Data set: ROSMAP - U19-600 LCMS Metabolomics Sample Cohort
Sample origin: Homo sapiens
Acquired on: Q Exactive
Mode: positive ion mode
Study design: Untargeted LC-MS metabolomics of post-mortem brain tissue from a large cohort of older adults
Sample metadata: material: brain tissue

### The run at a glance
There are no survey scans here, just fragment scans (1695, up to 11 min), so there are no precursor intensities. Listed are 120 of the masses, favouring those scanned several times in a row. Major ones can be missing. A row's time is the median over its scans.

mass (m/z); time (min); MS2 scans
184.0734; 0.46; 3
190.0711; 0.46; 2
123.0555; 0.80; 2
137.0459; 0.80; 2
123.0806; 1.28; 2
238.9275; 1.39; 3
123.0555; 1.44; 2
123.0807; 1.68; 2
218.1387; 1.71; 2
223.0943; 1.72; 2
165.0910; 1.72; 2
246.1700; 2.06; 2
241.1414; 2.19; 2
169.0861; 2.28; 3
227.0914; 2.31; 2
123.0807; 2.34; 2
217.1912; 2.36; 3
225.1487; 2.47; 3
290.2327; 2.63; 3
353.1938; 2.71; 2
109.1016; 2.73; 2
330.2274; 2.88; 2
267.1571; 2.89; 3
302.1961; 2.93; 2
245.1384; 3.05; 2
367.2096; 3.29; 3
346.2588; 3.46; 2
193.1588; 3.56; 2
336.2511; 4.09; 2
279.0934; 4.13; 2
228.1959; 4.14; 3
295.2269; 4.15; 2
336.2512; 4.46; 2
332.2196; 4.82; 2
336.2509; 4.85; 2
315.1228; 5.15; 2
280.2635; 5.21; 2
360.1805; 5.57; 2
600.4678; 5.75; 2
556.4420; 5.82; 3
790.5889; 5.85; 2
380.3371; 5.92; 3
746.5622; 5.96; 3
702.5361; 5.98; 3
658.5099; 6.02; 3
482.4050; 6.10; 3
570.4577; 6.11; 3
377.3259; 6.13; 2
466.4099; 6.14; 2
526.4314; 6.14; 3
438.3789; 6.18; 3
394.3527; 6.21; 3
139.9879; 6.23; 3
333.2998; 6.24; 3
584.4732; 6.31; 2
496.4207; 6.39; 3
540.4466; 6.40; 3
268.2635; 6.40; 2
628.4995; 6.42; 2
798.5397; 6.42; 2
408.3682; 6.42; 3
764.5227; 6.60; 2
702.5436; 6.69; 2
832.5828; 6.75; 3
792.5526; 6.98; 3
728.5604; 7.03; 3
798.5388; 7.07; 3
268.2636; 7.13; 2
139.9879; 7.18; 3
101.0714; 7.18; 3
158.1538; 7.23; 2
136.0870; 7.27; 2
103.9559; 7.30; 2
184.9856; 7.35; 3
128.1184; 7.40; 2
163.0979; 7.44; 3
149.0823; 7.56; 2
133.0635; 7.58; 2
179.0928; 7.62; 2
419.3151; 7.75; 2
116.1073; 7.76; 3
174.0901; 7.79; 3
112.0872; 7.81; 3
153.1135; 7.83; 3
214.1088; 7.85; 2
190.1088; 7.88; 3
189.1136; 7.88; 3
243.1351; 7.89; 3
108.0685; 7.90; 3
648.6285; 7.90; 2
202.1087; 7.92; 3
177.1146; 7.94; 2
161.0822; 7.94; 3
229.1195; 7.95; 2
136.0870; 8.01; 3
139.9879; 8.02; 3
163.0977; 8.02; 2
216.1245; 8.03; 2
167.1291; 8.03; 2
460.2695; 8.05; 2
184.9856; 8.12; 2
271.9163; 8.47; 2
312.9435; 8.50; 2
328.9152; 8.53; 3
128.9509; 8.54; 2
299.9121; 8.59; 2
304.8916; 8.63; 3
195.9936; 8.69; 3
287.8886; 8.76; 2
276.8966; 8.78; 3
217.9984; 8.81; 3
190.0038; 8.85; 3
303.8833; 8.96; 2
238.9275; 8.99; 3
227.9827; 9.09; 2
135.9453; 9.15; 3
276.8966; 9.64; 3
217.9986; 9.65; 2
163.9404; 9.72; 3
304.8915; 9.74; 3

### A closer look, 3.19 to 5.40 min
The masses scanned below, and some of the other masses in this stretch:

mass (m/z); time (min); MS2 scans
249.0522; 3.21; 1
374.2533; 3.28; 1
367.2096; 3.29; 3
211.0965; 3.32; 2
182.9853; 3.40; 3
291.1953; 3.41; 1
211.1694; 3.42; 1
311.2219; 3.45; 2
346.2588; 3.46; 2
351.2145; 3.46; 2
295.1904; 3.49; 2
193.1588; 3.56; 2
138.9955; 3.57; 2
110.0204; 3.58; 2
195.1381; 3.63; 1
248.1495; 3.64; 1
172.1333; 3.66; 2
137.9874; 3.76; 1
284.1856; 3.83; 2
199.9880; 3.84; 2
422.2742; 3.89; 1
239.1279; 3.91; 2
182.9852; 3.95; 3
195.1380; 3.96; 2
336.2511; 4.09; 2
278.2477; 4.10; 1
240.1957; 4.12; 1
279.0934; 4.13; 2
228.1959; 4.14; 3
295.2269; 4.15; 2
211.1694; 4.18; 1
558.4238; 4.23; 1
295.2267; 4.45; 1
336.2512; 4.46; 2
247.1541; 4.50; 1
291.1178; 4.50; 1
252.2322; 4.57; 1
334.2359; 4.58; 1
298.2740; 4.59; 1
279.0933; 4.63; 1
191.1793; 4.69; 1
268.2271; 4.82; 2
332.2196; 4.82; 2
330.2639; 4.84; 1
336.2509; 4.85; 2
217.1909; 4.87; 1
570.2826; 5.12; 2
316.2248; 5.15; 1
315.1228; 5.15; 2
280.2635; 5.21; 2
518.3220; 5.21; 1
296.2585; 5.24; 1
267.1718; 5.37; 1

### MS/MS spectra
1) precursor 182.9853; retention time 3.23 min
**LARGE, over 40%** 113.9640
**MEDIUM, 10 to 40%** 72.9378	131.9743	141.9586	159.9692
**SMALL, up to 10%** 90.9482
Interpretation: Reads as inorganic or metal-containing ion. Estimated probability 0.80.

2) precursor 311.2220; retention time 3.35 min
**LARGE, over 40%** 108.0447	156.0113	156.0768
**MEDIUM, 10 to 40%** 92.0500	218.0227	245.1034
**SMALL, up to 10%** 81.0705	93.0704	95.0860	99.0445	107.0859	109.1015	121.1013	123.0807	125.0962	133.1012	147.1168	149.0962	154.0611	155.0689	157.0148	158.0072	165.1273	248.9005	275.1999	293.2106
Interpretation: The ion is C18H31O4+. A better scan would help confirm this.

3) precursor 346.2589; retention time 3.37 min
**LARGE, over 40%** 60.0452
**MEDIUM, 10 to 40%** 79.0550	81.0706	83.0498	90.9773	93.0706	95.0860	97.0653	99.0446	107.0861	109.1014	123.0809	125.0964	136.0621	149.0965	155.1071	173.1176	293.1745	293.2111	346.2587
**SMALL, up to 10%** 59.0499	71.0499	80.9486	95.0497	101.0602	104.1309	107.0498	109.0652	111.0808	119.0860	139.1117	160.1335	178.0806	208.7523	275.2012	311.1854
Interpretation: Best ion formula, uncertain: C18H36NO5+. Estimated probability 0.63.
Annotated peaks: m/z 346.2587 precursor; m/z 293.2111 C18H29O3+; m/z 275.2012 C18H27O2+; m/z 173.1176 C9H17O3+; m/z 160.1335 C8H18NO2+; m/z 155.1071 C9H15O2+; m/z 149.0965 C10H13O+; m/z 139.1117 C9H15O+; m/z 125.0964 C8H13O+; m/z 123.0809 C8H11O+; m/z 119.0860 C9H11+; m/z 111.0808 C7H11O+; m/z 109.1014 C8H13+; m/z 109.0652 C7H9O+; m/z 107.0861 C8H11+; m/z 107.0498 C7H7O+; m/z 101.0602 C5H9O2+; m/z 99.0446 C5H7O2+; m/z 97.0653 C6H9O+; m/z 95.0860 C7H11+; m/z 95.0497 C6H7O+; m/z 93.0706 C7H9+; m/z 83.0498 C5H7O+; m/z 81.0706 C6H9+; m/z 79.0550 C6H7+; m/z 71.0499 C4H7O+; m/z 60.0452 C2H6NO+; m/z 59.0499 C3H7O+

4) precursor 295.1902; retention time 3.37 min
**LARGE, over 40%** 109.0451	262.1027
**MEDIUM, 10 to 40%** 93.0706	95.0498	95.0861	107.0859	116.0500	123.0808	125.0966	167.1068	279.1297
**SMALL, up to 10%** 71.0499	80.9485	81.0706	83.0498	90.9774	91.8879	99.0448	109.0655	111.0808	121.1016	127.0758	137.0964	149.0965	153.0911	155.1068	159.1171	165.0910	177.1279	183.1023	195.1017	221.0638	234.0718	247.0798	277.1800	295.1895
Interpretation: The ion is C17H27O4+. A better scan would help confirm this. Much of the strong signal is not assigned to this ion.

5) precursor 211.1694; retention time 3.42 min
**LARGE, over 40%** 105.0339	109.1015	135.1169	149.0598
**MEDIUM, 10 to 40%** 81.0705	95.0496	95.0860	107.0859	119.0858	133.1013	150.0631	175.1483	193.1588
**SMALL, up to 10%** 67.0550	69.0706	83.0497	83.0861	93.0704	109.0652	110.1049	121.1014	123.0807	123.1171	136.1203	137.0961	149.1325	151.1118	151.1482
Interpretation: Likely formula C13H22O2 ([M+H]+, ion C13H23O2+).

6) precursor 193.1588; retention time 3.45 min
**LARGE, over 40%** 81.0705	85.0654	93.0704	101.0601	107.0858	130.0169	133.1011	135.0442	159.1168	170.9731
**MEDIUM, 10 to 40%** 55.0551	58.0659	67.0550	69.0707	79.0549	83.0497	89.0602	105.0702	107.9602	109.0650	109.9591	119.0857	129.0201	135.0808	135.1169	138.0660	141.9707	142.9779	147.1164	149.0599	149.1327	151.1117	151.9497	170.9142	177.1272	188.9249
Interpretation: The ion is C13H21O+. Estimated probability 0.93.
Annotated peaks: m/z 177.1272 C12H17O+; m/z 159.1168 C12H15+; m/z 151.1117 C10H15O+; m/z 149.1327 C11H17+; m/z 147.1164 C11H15+; m/z 135.1169 C10H15+; m/z 135.0808 C9H11O+; m/z 133.1011 C10H13+; m/z 119.0857 C9H11+; m/z 109.0650 C7H9O+; m/z 107.0858 C8H11+; m/z 105.0702 C8H9+; m/z 93.0704 C7H9+; m/z 85.0654 C5H9O+; m/z 83.0497 C5H7O+; m/z 81.0705 C6H9+; m/z 79.0549 C6H7+; m/z 69.0707 C5H9+; m/z 67.0550 C5H7+; m/z 55.0551 C4H7+

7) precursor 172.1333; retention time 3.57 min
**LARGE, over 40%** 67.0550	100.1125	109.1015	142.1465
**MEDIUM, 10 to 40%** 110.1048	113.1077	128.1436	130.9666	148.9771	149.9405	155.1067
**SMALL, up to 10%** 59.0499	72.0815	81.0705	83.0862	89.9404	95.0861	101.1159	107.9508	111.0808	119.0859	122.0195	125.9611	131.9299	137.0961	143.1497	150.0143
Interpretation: The ion is C9H18NO2+. A better scan would help confirm this. Estimated probability 0.97.
Annotated peaks: m/z 155.1067 C9H15O2+; m/z 137.0961 C9H13O+; m/z 119.0859 C9H11+; m/z 111.0808 C7H11O+; m/z 109.1015 C8H13+; m/z 95.0861 C7H11+; m/z 83.0862 C6H11+; m/z 81.0705 C6H9+; m/z 67.0550 C5H7+; m/z 59.0499 C3H7O+

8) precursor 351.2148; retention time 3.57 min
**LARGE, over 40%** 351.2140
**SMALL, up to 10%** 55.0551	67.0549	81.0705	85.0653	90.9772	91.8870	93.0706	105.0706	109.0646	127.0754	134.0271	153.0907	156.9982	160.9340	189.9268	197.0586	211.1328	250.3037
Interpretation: Best ion formula, uncertain: C18H32NaO5+. Another ion of the same compound would help confirm this. Estimated probability 0.81.
Annotated peaks: m/z 351.2140 precursor; m/z 211.1328 C12H19O3+; m/z 153.0907 C9H13O2+; m/z 127.0754 C7H11O2+; m/z 109.0646 C7H9O+; m/z 105.0706 C8H9+; m/z 93.0706 C7H9+; m/z 85.0653 C5H9O+; m/z 81.0705 C6H9+; m/z 67.0549 C5H7+; m/z 55.0551 C4H7+

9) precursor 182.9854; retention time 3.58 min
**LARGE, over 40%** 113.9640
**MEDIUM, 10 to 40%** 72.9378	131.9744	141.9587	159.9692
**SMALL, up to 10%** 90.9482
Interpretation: Reads as inorganic or metal-containing ion. Estimated probability 0.80.

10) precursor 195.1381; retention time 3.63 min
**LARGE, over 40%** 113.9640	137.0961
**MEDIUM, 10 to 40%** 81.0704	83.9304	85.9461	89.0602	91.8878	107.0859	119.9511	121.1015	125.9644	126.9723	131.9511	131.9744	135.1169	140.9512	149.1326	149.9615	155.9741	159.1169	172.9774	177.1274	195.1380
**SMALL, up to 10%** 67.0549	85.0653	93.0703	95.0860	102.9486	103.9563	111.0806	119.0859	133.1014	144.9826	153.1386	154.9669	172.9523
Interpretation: Likely formula C12H18O2 ([M+H]+, ion C12H19O2+). Much of the strong signal is not assigned to this ion.

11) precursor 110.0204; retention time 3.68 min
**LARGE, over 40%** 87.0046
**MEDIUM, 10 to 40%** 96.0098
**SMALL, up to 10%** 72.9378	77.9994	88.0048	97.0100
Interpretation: Reads as inorganic or metal-containing ion. A better scan would help confirm this. Estimated probability 0.89.

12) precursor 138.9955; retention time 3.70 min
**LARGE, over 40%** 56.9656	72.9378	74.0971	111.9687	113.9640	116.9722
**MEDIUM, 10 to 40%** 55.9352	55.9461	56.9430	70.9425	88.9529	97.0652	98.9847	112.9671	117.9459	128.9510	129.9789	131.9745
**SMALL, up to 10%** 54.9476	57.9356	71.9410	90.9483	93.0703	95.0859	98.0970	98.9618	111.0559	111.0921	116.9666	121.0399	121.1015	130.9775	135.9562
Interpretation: Reads as inorganic or metal-containing ion. Estimated probability 0.80.

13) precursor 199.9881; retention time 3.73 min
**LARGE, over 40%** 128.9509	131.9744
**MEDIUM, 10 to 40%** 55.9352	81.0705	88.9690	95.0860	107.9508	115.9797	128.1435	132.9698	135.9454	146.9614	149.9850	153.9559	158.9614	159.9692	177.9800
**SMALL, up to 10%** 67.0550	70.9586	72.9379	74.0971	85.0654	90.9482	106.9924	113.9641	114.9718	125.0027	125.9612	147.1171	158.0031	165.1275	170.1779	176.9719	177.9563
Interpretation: Reads as inorganic or metal-containing ion. Estimated probability 0.80.

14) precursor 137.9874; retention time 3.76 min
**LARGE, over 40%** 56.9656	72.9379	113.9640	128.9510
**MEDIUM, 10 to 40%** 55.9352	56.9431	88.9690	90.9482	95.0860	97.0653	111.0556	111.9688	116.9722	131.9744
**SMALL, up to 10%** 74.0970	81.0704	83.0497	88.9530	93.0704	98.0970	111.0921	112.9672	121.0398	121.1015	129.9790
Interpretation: Reads as inorganic or metal-containing ion. Estimated probability 0.80.

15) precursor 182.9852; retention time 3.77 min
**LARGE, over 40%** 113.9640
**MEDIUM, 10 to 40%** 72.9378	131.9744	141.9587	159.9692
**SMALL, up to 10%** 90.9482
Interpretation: Reads as inorganic or metal-containing ion. Estimated probability 0.80.

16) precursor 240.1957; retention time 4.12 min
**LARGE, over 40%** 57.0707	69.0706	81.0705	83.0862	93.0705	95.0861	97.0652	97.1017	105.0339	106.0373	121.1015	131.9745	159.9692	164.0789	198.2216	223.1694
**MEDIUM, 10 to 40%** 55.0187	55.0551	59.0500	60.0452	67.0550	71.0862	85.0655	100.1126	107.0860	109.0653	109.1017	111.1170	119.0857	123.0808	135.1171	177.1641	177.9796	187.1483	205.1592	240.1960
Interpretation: Best ion formula, uncertain: C14H26NO2+. Estimated probability 0.89.
Annotated peaks: m/z 240.1960 precursor; m/z 223.1694 C14H23O2+; m/z 205.1592 C14H21O+; m/z 187.1483 C14H19+; m/z 177.1641 C13H21+; m/z 135.1171 C10H15+; m/z 123.0808 C8H11O+; m/z 121.1015 C9H13+; m/z 119.0857 C9H11+; m/z 111.1170 C8H15+; m/z 109.1017 C8H13+; m/z 109.0653 C7H9O+; m/z 107.0860 C8H11+; m/z 105.0339 C7H5O+; m/z 97.1017 C7H13+; m/z 97.0652 C6H9O+; m/z 95.0861 C7H11+; m/z 93.0705 C7H9+; m/z 85.0655 C5H9O+; m/z 83.0862 C6H11+; m/z 81.0705 C6H9+; m/z 71.0862 C5H11+; m/z 69.0706 C5H9+; m/z 67.0550 C5H7+; m/z 59.0500 C3H7O+; m/z 57.0707 C4H9+; m/z 55.0551 C4H7+; m/z 55.0187 C3H3O+

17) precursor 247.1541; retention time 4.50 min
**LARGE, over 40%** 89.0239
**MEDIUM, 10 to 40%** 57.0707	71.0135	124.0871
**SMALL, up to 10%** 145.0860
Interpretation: [M+H]+ of C12H22O5; best candidate, uncertain: dibutyl (s)-malate, CCCCOC(=O)CC(O)C(=O)OCCCC. Estimated probability 0.67.
Possible structures for C12H22O5 [M+H]+ (probability): dibutyl (s)-malate, CCCCOC(=O)CC(O)C(=O)OCCCC: 0.67; not listed: 0.33
Annotated peaks: m/z 145.0860 C7H13O3+; m/z 89.0239 C3H5O3+; m/z 71.0135 C3H3O2+; m/z 57.0707 C4H9+

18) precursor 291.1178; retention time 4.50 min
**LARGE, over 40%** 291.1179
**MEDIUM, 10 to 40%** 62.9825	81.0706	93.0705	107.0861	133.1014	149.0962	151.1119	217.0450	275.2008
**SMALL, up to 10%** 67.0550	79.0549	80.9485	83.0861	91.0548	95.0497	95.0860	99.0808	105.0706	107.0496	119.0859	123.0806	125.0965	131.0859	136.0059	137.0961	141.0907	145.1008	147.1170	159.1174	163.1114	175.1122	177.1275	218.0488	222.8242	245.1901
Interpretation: Elutes with scan 17, and the two masses fit one molecule, C12H22O5, as [M+H]+ there and [M+2Na-H]+ here. Without that clue: Low-mass fragments fit 159.1174 C12H15+, 151.1119 C10H15O+, 149.0962 C10H13O+, 147.1170 C11H15+, 137.0961 C9H13O+, 133.1014 C10H13+, 131.0859 C10H11+, 125.0965 C8H13O+, 123.0806 C8H11O+, 119.0859 C9H11+, 107.0861 C8H11+, 107.0496 C7H7O+, 105.0706 C8H9+, 99.0808 C6H11O+, 95.0860 C7H11+, 95.0497 C6H7O+, 93.0705 C7H9+, 91.0548 C7H7+, 83.0861 C6H11+, 81.0706 C6H9+, 79.0549 C6H7+.

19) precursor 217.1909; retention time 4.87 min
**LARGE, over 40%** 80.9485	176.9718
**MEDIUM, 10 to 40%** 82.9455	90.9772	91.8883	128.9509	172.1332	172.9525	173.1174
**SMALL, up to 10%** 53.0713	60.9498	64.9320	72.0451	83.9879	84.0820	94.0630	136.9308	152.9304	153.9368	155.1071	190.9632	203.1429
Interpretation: Best ion formula, uncertain: C11H25N2O2+. Another ion of the same compound would help confirm this. Much of the strong signal is not assigned to this ion.

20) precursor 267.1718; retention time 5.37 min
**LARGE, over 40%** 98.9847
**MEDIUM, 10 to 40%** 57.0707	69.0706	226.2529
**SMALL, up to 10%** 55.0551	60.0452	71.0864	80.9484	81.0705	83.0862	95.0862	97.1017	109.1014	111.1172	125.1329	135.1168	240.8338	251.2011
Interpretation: Likely formula C12H27O4P ([M+H]+, ion C12H28O4P+). Estimated probability 0.84. Class: Organic phosphoric acids and derivatives.
Possible structures for C12H27O4P [M+H]+ (probability): Tributyl phosphate, CCCCOP(=O)(OCCCC)OCCCC: 0.09; butyl 2-ethylhexyl hydrogen phosphate, CCCCOP(=O)(O)OCC(CC)CCCC: 0.06; not listed: 0.85
Annotated peaks: m/z 135.1168 C10H15+; m/z 125.1329 C9H17+; m/z 111.1172 C8H15+; m/z 109.1014 C8H13+; m/z 98.9847 H4O4P+; m/z 97.1017 C7H13+; m/z 95.0862 C7H11+; m/z 83.0862 C6H11+; m/z 81.0705 C6H9+; m/z 71.0864 C5H11+; m/z 69.0706 C5H9+; m/z 57.0707 C4H9+; m/z 55.0551 C4H7+

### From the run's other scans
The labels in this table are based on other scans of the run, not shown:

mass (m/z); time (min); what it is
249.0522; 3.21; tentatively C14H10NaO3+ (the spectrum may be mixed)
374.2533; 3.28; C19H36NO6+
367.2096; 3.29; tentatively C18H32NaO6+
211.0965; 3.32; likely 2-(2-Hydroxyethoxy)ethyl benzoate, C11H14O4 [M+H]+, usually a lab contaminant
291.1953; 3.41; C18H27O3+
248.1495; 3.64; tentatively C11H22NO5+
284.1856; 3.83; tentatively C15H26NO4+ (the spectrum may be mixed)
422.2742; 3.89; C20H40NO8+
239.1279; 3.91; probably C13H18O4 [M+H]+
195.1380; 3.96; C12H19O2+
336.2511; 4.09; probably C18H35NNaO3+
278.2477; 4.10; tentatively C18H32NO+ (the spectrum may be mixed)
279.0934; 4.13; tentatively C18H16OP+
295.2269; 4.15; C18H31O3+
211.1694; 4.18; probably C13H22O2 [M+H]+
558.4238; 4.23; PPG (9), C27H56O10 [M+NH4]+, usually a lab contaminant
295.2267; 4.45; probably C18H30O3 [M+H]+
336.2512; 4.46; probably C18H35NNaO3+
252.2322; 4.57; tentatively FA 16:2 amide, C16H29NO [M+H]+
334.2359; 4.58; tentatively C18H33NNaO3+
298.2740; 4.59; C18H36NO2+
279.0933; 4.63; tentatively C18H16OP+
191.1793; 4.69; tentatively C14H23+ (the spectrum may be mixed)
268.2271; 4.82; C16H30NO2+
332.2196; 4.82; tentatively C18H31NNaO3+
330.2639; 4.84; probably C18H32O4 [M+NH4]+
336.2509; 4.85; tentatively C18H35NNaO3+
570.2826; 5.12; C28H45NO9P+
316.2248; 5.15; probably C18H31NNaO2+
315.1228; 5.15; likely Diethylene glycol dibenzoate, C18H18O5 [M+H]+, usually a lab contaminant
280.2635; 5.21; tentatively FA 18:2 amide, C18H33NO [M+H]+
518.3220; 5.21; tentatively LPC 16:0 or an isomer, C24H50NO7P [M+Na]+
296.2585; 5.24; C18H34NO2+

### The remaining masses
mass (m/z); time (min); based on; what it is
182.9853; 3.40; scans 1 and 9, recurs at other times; probably an inorganic or metal-containing ion (perhaps background, or a peak's tail)
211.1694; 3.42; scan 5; probably C13H22O2 [M+H]+
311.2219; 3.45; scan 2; probably C18H31O4+
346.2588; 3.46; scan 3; tentatively C18H36NO5+
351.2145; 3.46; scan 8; tentatively C18H32NaO5+
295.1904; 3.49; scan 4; probably C17H27O4+ (the spectrum may be mixed)
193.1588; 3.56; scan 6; C13H21O+
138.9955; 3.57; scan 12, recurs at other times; probably an inorganic or metal-containing ion (perhaps background, or a peak's tail)
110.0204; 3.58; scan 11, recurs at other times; probably an inorganic or metal-containing ion (perhaps background, or a peak's tail)
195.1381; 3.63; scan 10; probably C12H18O2 [M+H]+ (the spectrum may be mixed)
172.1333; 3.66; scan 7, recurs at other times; probably C9H18NO2+ (perhaps background, or a peak's tail)
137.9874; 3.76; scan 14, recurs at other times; probably an inorganic or metal-containing ion (perhaps background, or a peak's tail)
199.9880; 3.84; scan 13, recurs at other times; probably an inorganic or metal-containing ion (perhaps background, or a peak's tail)
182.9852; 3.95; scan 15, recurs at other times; probably an inorganic or metal-containing ion (perhaps background, or a peak's tail)
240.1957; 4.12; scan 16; tentatively C14H26NO2+
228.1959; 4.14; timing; probably [M+NH4]+ of the molecule that gives 211.1694 (C13H22O2)
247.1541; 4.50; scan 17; tentatively dibutyl (s)-malate, C12H22O5 [M+H]+, usually a lab contaminant
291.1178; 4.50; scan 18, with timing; probably [M+2Na-H]+ of the molecule that gives 247.1541 (tentatively dibutyl (s)-malate), usually a lab contaminant
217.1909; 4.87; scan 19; tentatively C11H25N2O2+ (the spectrum may be mixed)
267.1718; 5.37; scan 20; probably C12H27O4P [M+H]+

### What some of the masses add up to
- At 4.18 min, 2 masses probably come from one molecule, C13H22O2: 211.1694 [M+H]+ and 228.1959 [M+NH4]+.
- At 4.50 min, 2 masses probably come from one molecule, tentatively dibutyl (s)-malate (C12H22O5), usually a lab contaminant: 247.1541 [M+H]+ and 291.1178 [M+2Na-H]+.